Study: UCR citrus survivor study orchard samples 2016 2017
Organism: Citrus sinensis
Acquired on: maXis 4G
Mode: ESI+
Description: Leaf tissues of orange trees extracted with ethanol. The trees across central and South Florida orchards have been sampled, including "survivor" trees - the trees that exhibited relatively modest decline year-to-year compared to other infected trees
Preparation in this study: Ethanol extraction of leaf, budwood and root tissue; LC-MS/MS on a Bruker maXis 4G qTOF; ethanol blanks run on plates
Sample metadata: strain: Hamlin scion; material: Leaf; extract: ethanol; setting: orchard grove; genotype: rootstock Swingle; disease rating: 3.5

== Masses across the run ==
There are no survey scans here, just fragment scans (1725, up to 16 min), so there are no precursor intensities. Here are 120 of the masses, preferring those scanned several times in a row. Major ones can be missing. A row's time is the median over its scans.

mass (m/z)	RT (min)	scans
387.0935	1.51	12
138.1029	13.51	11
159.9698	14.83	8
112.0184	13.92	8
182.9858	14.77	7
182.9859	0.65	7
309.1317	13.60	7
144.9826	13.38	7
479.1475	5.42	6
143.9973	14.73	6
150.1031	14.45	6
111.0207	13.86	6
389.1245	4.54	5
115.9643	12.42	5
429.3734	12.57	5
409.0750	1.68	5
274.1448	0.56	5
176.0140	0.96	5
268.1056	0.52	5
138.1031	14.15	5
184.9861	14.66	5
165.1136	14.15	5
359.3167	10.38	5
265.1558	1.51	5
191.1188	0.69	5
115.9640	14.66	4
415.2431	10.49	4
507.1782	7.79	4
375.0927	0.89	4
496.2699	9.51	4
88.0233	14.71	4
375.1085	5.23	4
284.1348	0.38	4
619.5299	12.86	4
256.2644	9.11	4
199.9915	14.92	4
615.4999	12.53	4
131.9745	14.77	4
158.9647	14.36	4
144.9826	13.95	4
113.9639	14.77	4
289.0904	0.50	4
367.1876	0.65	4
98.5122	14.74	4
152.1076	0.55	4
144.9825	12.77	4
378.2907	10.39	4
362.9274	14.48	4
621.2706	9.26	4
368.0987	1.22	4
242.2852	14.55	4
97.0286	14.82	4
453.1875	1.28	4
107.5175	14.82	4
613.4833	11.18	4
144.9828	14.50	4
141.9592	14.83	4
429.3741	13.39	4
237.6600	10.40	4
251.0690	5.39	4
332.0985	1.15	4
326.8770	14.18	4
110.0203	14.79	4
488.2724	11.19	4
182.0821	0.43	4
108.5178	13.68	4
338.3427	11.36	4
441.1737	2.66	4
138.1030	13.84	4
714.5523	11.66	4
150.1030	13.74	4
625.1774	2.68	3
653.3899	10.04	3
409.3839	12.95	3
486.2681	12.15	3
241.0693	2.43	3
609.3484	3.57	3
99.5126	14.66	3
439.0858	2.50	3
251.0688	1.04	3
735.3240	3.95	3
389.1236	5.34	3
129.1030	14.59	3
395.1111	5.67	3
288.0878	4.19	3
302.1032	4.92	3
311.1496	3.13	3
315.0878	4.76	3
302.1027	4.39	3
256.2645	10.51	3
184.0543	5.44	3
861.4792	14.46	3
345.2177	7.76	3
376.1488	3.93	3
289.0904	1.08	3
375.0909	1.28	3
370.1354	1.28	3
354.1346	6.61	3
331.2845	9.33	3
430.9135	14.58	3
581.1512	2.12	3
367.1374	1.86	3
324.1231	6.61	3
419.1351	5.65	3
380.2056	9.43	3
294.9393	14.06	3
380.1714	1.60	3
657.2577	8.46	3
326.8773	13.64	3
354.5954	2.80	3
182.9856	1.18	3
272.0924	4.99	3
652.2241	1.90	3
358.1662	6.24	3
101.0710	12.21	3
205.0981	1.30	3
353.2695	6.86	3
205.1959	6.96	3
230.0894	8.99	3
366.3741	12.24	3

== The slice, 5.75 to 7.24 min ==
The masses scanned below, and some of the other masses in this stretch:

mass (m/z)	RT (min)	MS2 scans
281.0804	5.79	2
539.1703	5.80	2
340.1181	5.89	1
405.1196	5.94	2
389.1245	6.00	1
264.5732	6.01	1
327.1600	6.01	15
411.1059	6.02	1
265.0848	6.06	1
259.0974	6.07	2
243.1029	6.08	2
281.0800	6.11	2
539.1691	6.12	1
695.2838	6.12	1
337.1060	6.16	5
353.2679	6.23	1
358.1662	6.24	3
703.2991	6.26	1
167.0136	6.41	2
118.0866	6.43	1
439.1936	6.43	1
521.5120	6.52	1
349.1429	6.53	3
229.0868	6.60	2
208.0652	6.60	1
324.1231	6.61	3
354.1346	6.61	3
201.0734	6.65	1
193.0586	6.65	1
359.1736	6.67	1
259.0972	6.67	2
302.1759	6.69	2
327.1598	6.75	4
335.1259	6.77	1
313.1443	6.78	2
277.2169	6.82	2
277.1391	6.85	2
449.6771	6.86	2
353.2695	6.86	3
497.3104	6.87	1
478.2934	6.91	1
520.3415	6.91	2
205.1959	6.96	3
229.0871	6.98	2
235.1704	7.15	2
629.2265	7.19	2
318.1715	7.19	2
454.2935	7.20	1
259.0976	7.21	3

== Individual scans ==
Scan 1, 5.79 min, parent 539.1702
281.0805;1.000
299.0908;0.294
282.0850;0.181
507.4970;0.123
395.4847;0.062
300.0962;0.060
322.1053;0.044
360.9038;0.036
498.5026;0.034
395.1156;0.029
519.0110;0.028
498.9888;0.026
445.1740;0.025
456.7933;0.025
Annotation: Composition C30H28NaO8+; not identified further. (p = 0.99)

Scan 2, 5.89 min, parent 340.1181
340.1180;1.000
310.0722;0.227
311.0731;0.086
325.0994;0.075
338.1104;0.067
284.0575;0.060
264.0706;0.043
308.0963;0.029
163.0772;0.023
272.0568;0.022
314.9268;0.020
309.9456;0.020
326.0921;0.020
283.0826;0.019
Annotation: Tentative composition C19H18NO5+. (p = 0.60).
Assigned peaks: 340.1180 C19H18NO5+ precursor; 310.0722 C17H12NO5+ (C2H6 lost); 284.0575 C15H10NO5+ (C4H8 lost); 272.0568 C14H10NO5+ (C5H8 lost); 163.0772 C10H11O2+ (C9H7NO3 lost)
Ranked candidates for C19H17NO5 [M+H]+: COc1c(O)ccc2c(=O)c3c(O)cc4c(c3[nH]c12)C=CC(C)(C)O4, p=0.10; Citracridone III, Cn1c2c(O)c(O)ccc2c(=O)c2c(O)cc3c(c21)C=CC(C)(C)O3, p=0.09; COc1cc2c(cc1O)-c1nccc3c(OC)c(OC)c(OC)c-2c13, p=0.04; not listed, p=0.77

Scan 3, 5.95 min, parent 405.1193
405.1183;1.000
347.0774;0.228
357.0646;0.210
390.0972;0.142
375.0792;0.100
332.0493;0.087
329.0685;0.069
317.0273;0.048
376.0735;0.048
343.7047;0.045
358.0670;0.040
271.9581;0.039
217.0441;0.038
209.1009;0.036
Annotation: Ion C20H21O9+, likely [M+H]+ of C20H20O9; structure open.

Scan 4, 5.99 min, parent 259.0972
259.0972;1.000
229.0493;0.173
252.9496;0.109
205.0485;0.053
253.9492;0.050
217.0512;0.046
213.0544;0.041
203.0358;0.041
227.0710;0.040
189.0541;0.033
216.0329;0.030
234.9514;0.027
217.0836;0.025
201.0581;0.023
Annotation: Ion C15H15O4+, likely [M+H]+ of C15H14O4; structure open. (p = 0.78). Likely class: Coumarins and derivatives.
Assigned peaks: 259.0972 C15H15O4+ precursor; 229.0493 C13H9O4+ (C2H6 lost); 227.0710 C14H11O3+ (CH4O lost); 217.0512 C12H9O4+ (C3H6 lost); 213.0544 C13H9O3+ (C2H6O lost); 205.0485 C11H9O4+ (C4H6 lost); 203.0358 C11H7O4+ (C4H8 lost); 189.0541 C11H9O3+ (C4H6O lost)
Ranked candidates for C15H14O4 [M+H]+: Alloxanthoxyletin, COc1cc2oc(=O)ccc2c2c1C=CC(C)(C)O2, p=0.15; Xanthoxyletin, COc1c2c(cc3oc(=O)ccc13)OC(C)(C)C=C2, p=0.09; 4-methoxy-8,8-dimethylpyrano[2,3-f]chromen-2-one, COc1cc(=O)oc2c3c(ccc12)OC(C)(C)C=C3, p=0.06; 5-Methoxyseselin, COc1cc2c(c3oc(=O)ccc13)C=CC(C)(C)O2, p=0.04; not listed, p=0.66

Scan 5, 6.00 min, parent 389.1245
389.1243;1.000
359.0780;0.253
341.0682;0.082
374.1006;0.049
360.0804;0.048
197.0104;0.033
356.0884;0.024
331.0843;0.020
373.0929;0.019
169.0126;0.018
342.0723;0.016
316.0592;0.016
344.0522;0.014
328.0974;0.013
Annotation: Neutral formula C20H20O8 ([M+H]+); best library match 5-Demethylnobiletin, SMILES COc1ccc(-c2cc(=O)c3c(O)c(OC)c(OC)c(OC)c3o2)cc1OC. Belongs to Phenylpropanoids and polyketides / Flavonoids.
Assigned peaks: 389.1243 C20H21O8+ precursor; 373.0929 C19H17O8+ (CH4 lost); 359.0780 C18H15O8+ (C2H6 lost); 341.0682 C18H13O7+; 331.0843 C17H15O7+ (C3H6O lost); 169.0126 C7H5O5+

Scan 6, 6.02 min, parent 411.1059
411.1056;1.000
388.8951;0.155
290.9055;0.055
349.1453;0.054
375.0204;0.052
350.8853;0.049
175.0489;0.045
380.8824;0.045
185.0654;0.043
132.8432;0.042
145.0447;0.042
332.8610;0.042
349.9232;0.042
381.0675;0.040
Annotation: Comes out with scan 5, and together they fit one molecule, C20H20O8, as [M+H]+ there and [M+Na]+ here. So this ion is probably C20H20NaO8+.

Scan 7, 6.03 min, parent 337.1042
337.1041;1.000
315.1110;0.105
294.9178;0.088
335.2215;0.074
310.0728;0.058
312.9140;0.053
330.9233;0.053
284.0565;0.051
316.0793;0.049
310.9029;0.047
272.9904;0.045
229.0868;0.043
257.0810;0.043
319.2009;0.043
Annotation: Tentative composition C18H18NaO5+. Another ion of the same compound would help confirm this.

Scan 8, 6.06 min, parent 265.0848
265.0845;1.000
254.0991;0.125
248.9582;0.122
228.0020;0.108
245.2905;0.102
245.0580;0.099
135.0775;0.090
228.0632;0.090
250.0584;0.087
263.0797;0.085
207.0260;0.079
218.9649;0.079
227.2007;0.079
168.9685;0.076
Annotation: Composition C15H14NaO3+; not identified further. Another ion of the same compound would help confirm this.

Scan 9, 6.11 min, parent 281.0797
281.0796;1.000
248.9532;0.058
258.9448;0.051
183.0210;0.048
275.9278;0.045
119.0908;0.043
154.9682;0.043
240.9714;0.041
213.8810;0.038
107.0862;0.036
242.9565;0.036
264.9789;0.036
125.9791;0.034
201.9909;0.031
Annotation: Composition C15H14NaO4+; not identified further. Another ion of the same compound would help confirm this.

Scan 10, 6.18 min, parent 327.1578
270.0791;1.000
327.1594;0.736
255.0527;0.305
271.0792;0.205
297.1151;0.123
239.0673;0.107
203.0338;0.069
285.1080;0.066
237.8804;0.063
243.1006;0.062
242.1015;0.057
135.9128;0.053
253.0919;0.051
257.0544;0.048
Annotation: Composition C20H23O4+; not identified further. A better scan would help confirm this. Much of the strong signal is not assigned to this ion.

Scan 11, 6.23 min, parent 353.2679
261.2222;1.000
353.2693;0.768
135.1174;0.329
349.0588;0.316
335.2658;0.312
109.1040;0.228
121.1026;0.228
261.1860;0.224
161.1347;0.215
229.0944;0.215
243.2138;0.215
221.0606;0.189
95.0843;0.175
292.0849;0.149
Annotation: Tentatively the lipid MG 18:3 (C21H36O4, [M+H]+). Much of the strong signal is not assigned to this ion.

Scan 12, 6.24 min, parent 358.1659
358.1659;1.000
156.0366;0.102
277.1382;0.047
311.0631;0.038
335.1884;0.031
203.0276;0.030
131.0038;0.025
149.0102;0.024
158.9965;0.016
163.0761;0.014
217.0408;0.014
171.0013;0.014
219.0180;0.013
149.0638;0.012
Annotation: Tentative composition C20H24NO5+. A better scan would help confirm this.

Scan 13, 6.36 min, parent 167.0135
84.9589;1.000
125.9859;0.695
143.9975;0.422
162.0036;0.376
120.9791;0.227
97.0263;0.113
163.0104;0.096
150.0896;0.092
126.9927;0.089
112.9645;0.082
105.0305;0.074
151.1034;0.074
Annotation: Probably not a sample metabolite as such: manganese adduct ion, MnC6H10NO+. (p = 0.63)

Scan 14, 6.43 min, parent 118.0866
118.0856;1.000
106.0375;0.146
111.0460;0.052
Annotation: Tentative composition C5H12NO2+. A better scan would help confirm this.

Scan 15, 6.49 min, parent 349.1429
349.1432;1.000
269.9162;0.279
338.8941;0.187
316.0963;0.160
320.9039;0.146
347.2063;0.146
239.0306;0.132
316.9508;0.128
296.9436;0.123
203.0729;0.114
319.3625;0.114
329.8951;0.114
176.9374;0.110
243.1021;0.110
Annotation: Tentative composition C20H22NaO4+. Another ion of the same compound would help confirm this. Much of the strong signal is not assigned to this ion.

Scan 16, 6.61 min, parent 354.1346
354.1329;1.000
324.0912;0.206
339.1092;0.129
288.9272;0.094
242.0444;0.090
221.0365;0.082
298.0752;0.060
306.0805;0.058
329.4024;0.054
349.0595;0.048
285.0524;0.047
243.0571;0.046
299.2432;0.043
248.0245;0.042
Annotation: Composition C20H20NO5+; not identified further. A better scan would help confirm this.

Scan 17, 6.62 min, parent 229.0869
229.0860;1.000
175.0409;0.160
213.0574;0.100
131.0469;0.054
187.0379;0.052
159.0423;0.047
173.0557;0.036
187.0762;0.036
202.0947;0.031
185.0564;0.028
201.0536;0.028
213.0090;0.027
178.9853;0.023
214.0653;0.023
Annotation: Composition C14H13O3+; not identified further. A better scan would help confirm this.

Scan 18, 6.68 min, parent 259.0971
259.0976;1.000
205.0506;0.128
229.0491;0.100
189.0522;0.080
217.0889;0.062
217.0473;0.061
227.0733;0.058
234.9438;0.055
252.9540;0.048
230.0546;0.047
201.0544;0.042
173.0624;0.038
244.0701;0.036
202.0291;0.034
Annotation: Composition C15H15O4+; not identified further. A better scan would help confirm this.

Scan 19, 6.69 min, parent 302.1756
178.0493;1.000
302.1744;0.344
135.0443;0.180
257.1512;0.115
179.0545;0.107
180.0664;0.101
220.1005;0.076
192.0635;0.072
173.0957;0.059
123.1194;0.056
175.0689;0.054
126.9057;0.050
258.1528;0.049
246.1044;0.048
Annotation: Ion C18H24NO3+, likely [M+H]+ of C18H23NO3; structure open. (p = 0.87).
Assigned peaks: 302.1744 C18H24NO3+ precursor; 180.0664 C9H10NO3+ (C9H14 lost); 178.0493 C9H8NO3+ (C9H16 lost); 173.0957 C12H13O+ (C6H11NO2 lost); 135.0443 C8H7O2+ (C10H17NO lost)

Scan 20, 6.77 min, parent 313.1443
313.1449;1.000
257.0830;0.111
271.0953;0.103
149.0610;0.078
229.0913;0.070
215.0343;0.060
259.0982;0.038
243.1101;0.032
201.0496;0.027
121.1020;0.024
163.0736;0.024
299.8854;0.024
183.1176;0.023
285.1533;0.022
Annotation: Ion C19H21O4+, likely [M+H]+ of C19H20O4; structure open.

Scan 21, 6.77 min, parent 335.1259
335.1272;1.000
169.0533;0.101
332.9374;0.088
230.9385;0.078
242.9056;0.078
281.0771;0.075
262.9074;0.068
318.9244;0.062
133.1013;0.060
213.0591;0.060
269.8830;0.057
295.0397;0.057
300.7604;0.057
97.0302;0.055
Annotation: Comes out with scan 20, and the two masses fit one molecule, C19H20O4, as [M+H]+ there and [M+Na]+ here. The ion is then C19H20NaO4+.

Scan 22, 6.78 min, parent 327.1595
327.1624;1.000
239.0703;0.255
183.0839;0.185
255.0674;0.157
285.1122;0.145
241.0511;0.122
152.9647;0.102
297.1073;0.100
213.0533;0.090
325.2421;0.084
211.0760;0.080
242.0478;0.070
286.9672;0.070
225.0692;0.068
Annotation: Ion C20H23O4+, likely [M+H]+ of C20H22O4; structure open.

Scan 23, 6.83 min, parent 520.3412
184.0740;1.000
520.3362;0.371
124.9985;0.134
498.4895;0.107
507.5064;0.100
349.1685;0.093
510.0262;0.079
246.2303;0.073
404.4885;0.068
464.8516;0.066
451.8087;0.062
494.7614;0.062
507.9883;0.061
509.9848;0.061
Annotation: Tentatively the lipid LPC 18:2 (C26H50NO7P, [M+H]+). (p = 0.58).
Assigned peaks: 520.3362 C26H51NO7P+ precursor; 184.0740 C5H15NO4P+

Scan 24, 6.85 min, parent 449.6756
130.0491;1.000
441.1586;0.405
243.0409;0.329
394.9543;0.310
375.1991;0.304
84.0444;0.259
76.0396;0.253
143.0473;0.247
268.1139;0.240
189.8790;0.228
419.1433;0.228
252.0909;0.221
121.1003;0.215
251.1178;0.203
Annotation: By mass alone: 84.0444 C4H6NO+, 76.0396 C2H6NO2+. No formula scored well. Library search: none.

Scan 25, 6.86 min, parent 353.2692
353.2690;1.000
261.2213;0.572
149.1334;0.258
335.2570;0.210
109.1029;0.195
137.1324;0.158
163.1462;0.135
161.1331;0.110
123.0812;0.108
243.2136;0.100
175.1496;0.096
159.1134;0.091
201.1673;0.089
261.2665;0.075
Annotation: Tentatively the lipid MG 18:3 (C21H36O4, [M+H]+). (p = 0.63).
Assigned peaks: 353.2690 C21H37O4+ precursor; 335.2570 C21H35O3+ (H2O lost); 261.2213 C18H29O+ (C3H8O3 lost); 175.1496 C13H19+ (C8H18O4 lost); 161.1331 C12H17+ (C9H20O4 lost); 149.1334 C11H17+; 137.1324 C10H17+; 123.0812 C8H11O+

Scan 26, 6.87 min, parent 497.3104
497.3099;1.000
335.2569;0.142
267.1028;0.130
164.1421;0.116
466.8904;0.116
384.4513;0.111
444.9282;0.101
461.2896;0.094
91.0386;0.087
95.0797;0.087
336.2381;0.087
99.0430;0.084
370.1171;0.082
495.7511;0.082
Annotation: Composition C27H45O8+; not identified further. A better scan would help confirm this.

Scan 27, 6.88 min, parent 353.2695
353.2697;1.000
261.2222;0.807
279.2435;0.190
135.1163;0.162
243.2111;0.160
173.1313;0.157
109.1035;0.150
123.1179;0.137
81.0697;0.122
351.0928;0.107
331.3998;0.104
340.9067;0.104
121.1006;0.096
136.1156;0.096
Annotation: Composition C21H37O4+; not identified further. (p = 0.98).
Assigned peaks: 353.2697 C21H37O4+ precursor; 261.2222 C18H29O+ (C3H8O3 lost); 243.2111 C18H27+; 135.1163 C10H15+; 123.1179 C9H15+; 121.1006 C9H13+; 81.0697 C6H9+

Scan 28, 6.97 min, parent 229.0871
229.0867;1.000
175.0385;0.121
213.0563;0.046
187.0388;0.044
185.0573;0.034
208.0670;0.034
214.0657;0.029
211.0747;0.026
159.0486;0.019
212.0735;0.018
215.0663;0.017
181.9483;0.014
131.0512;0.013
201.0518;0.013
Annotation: Composition C14H13O3+; not identified further. (p = 0.97).
Assigned peaks: 229.0867 C14H13O3+ precursor; 213.0563 C13H9O3+ (CH4 lost); 211.0747 C14H11O2+ (H2O lost); 187.0388 C11H7O3+ (C3H6 lost); 175.0385 C10H7O3+ (C4H6 lost)
Ranked candidates for C14H12O3 [M+H]+: Seselin, CC1(C)C=Cc2c(ccc3ccc(=O)oc23)O1, p=0.17; angenomalin, C=C(C)C1Cc2c(ccc3ccc(=O)oc23)O1, p=0.07; 2-prop-1-en-2-yl-2,3-dihydrofuro[2,3-g]chromen-6-one, C=C(C)C1Cc2cc3oc(=O)ccc3cc2O1, p=0.05; not listed, p=0.71

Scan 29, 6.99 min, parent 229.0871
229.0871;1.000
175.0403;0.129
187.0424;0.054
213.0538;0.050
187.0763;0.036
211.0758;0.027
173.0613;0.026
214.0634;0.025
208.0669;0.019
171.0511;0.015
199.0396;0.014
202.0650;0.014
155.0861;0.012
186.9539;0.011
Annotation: Composition C14H13O3+; not identified further. (p = 0.98). Likely class: Coumarins and derivatives.
Assigned peaks: 229.0871 C14H13O3+ precursor; 213.0538 C13H9O3+ (CH4 lost); 211.0758 C14H11O2+ (H2O lost); 199.0396 C12H7O3+ (C2H6 lost); 187.0763 C12H11O2+ (C2H2O lost); 175.0403 C10H7O3+ (C4H6 lost); 173.0613 C11H9O2+ (C3H4O lost); 155.0861 C12H11+ (C2H2O3 lost)
Ranked candidates: Seselin, CC1(C)C=Cc2c(ccc3ccc(=O)oc23)O1 as [M+H]+, p=0.24; Marmesin, CC(C)(O)C1Cc2cc3ccc(=O)oc3cc2O1 as [M+H-H2O]+, p=0.09; 2,2-dimethylpyrano[2,3-b]chromen-5-one, CC1(C)C=Cc2c(oc3ccccc3c2=O)O1 as [M+H]+, p=0.09; 2,2-dimethylpyrano[3,2-h]chromen-9-one, CC1(C)C=Cc2ccc3ccc(=O)oc3c2O1 as [M+H]+, p=0.08; not listed, p=0.50

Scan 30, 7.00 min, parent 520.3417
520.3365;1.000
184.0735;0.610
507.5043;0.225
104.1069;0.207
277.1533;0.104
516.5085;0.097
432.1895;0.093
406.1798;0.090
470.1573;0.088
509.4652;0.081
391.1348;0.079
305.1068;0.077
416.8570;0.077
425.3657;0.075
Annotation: LPC 18:2, C26H50NO7P, [M+H]+; lysophosphatidylcholine by its class-specific fragments.
Assigned peaks: 520.3365 C26H51NO7P+ precursor; 425.3657 C26H49O4+ (H2NO3P lost); 184.0735 C5H15NO4P+; 104.1069 C5H14NO+

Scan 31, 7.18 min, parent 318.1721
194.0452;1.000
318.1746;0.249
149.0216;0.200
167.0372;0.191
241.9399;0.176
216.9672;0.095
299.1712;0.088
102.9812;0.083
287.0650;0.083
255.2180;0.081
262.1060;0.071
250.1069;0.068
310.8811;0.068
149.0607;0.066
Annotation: Tentative composition C18H24NO4+. A better scan would help confirm this. (p = 0.80).
Assigned peaks: 262.1060 C14H16NO4+ (C4H8 lost); 250.1069 C13H16NO4+ (C5H8 lost); 194.0452 C9H8NO4+ (C9H16 lost); 149.0607 C9H9O2+ (C9H15NO2 lost)

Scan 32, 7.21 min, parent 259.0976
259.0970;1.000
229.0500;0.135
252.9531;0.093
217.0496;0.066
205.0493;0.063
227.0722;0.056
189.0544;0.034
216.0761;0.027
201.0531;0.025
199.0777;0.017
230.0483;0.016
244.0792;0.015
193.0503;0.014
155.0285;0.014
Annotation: Composition C15H15O4+; not identified further. (p = 0.94).
Assigned peaks: 259.0970 C15H15O4+ precursor; 229.0500 C13H9O4+ (C2H6 lost); 227.0722 C14H11O3+ (CH4O lost); 217.0496 C12H9O4+ (C3H6 lost); 205.0493 C11H9O4+ (C4H6 lost); 193.0503 C10H9O4+ (C5H6 lost); 189.0544 C11H9O3+ (C4H6O lost)

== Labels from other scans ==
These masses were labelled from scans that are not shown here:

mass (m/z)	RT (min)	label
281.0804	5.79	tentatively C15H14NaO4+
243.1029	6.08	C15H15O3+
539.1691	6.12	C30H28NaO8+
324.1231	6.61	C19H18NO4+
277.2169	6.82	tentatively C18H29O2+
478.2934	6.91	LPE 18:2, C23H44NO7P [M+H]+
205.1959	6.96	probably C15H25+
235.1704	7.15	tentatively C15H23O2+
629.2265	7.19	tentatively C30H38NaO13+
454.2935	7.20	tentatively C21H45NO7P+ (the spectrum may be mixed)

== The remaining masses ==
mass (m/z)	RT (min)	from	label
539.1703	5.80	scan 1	C30H28NaO8+
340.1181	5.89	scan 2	tentatively C19H18NO5+
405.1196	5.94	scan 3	probably C20H20O9 [M+H]+
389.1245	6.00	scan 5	putatively 5-Demethylnobiletin, C20H20O8 [M+H]+
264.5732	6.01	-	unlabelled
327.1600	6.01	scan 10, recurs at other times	probably C20H23O4+ (the spectrum may be mixed) (perhaps background, or a peak's tail)
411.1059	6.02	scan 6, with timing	probably [M+Na]+ of the molecule that gives 389.1245 (putatively 5-Demethylnobiletin)
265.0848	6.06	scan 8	probably C15H14NaO3+
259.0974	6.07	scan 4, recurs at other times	probably C15H14O4 [M+H]+ (perhaps background, or a peak's tail)
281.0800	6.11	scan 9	probably C15H14NaO4+
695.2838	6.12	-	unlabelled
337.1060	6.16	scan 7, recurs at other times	tentatively C18H18NaO5+ (perhaps background, or a peak's tail)
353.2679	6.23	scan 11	tentatively MG 18:3, C21H36O4 [M+H]+ (the spectrum may be mixed)
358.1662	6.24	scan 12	tentatively C20H24NO5+
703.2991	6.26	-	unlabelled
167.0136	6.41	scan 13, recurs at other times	probably a manganese adduct ion (perhaps background, or a peak's tail)
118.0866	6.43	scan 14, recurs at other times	tentatively C5H12NO2+ (perhaps background, or a peak's tail)
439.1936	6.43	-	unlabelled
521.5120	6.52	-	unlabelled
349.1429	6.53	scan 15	tentatively C20H22NaO4+ (the spectrum may be mixed)
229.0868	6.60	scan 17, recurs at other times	probably C14H13O3+ (perhaps background, or a peak's tail)
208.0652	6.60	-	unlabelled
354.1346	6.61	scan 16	probably C20H20NO5+
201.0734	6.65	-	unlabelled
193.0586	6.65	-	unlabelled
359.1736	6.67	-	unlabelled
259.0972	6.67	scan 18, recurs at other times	probably C15H15O4+ (perhaps background, or a peak's tail)
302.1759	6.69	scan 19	probably C18H23NO3 [M+H]+
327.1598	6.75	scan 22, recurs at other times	probably C20H22O4 [M+H]+ (perhaps background, or a peak's tail)
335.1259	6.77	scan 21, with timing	probably [M+Na]+ of the molecule that gives 313.1443 (C19H20O4)
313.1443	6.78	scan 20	probably C19H20O4 [M+H]+
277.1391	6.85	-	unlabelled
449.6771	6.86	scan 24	unlabelled
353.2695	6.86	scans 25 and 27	tentatively MG 18:3, C21H36O4 [M+H]+
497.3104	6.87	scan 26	probably C27H45O8+
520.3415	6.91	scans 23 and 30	LPC 18:2, C26H50NO7P [M+H]+
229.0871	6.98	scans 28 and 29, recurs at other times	C14H13O3+ (perhaps background, or a peak's tail)
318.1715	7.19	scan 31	tentatively C18H24NO4+
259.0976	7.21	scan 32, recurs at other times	C15H15O4+ (perhaps background, or a peak's tail)

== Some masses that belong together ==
- At 6.00 min, 2 masses probably come from one molecule, putatively 5-Demethylnobiletin (C20H20O8): 389.1245 [M+H]+ and 411.1059 [M+Na]+.
- At 6.78 min, 2 masses probably come from one molecule, C19H20O4: 313.1443 [M+H]+ and 335.1259 [M+Na]+.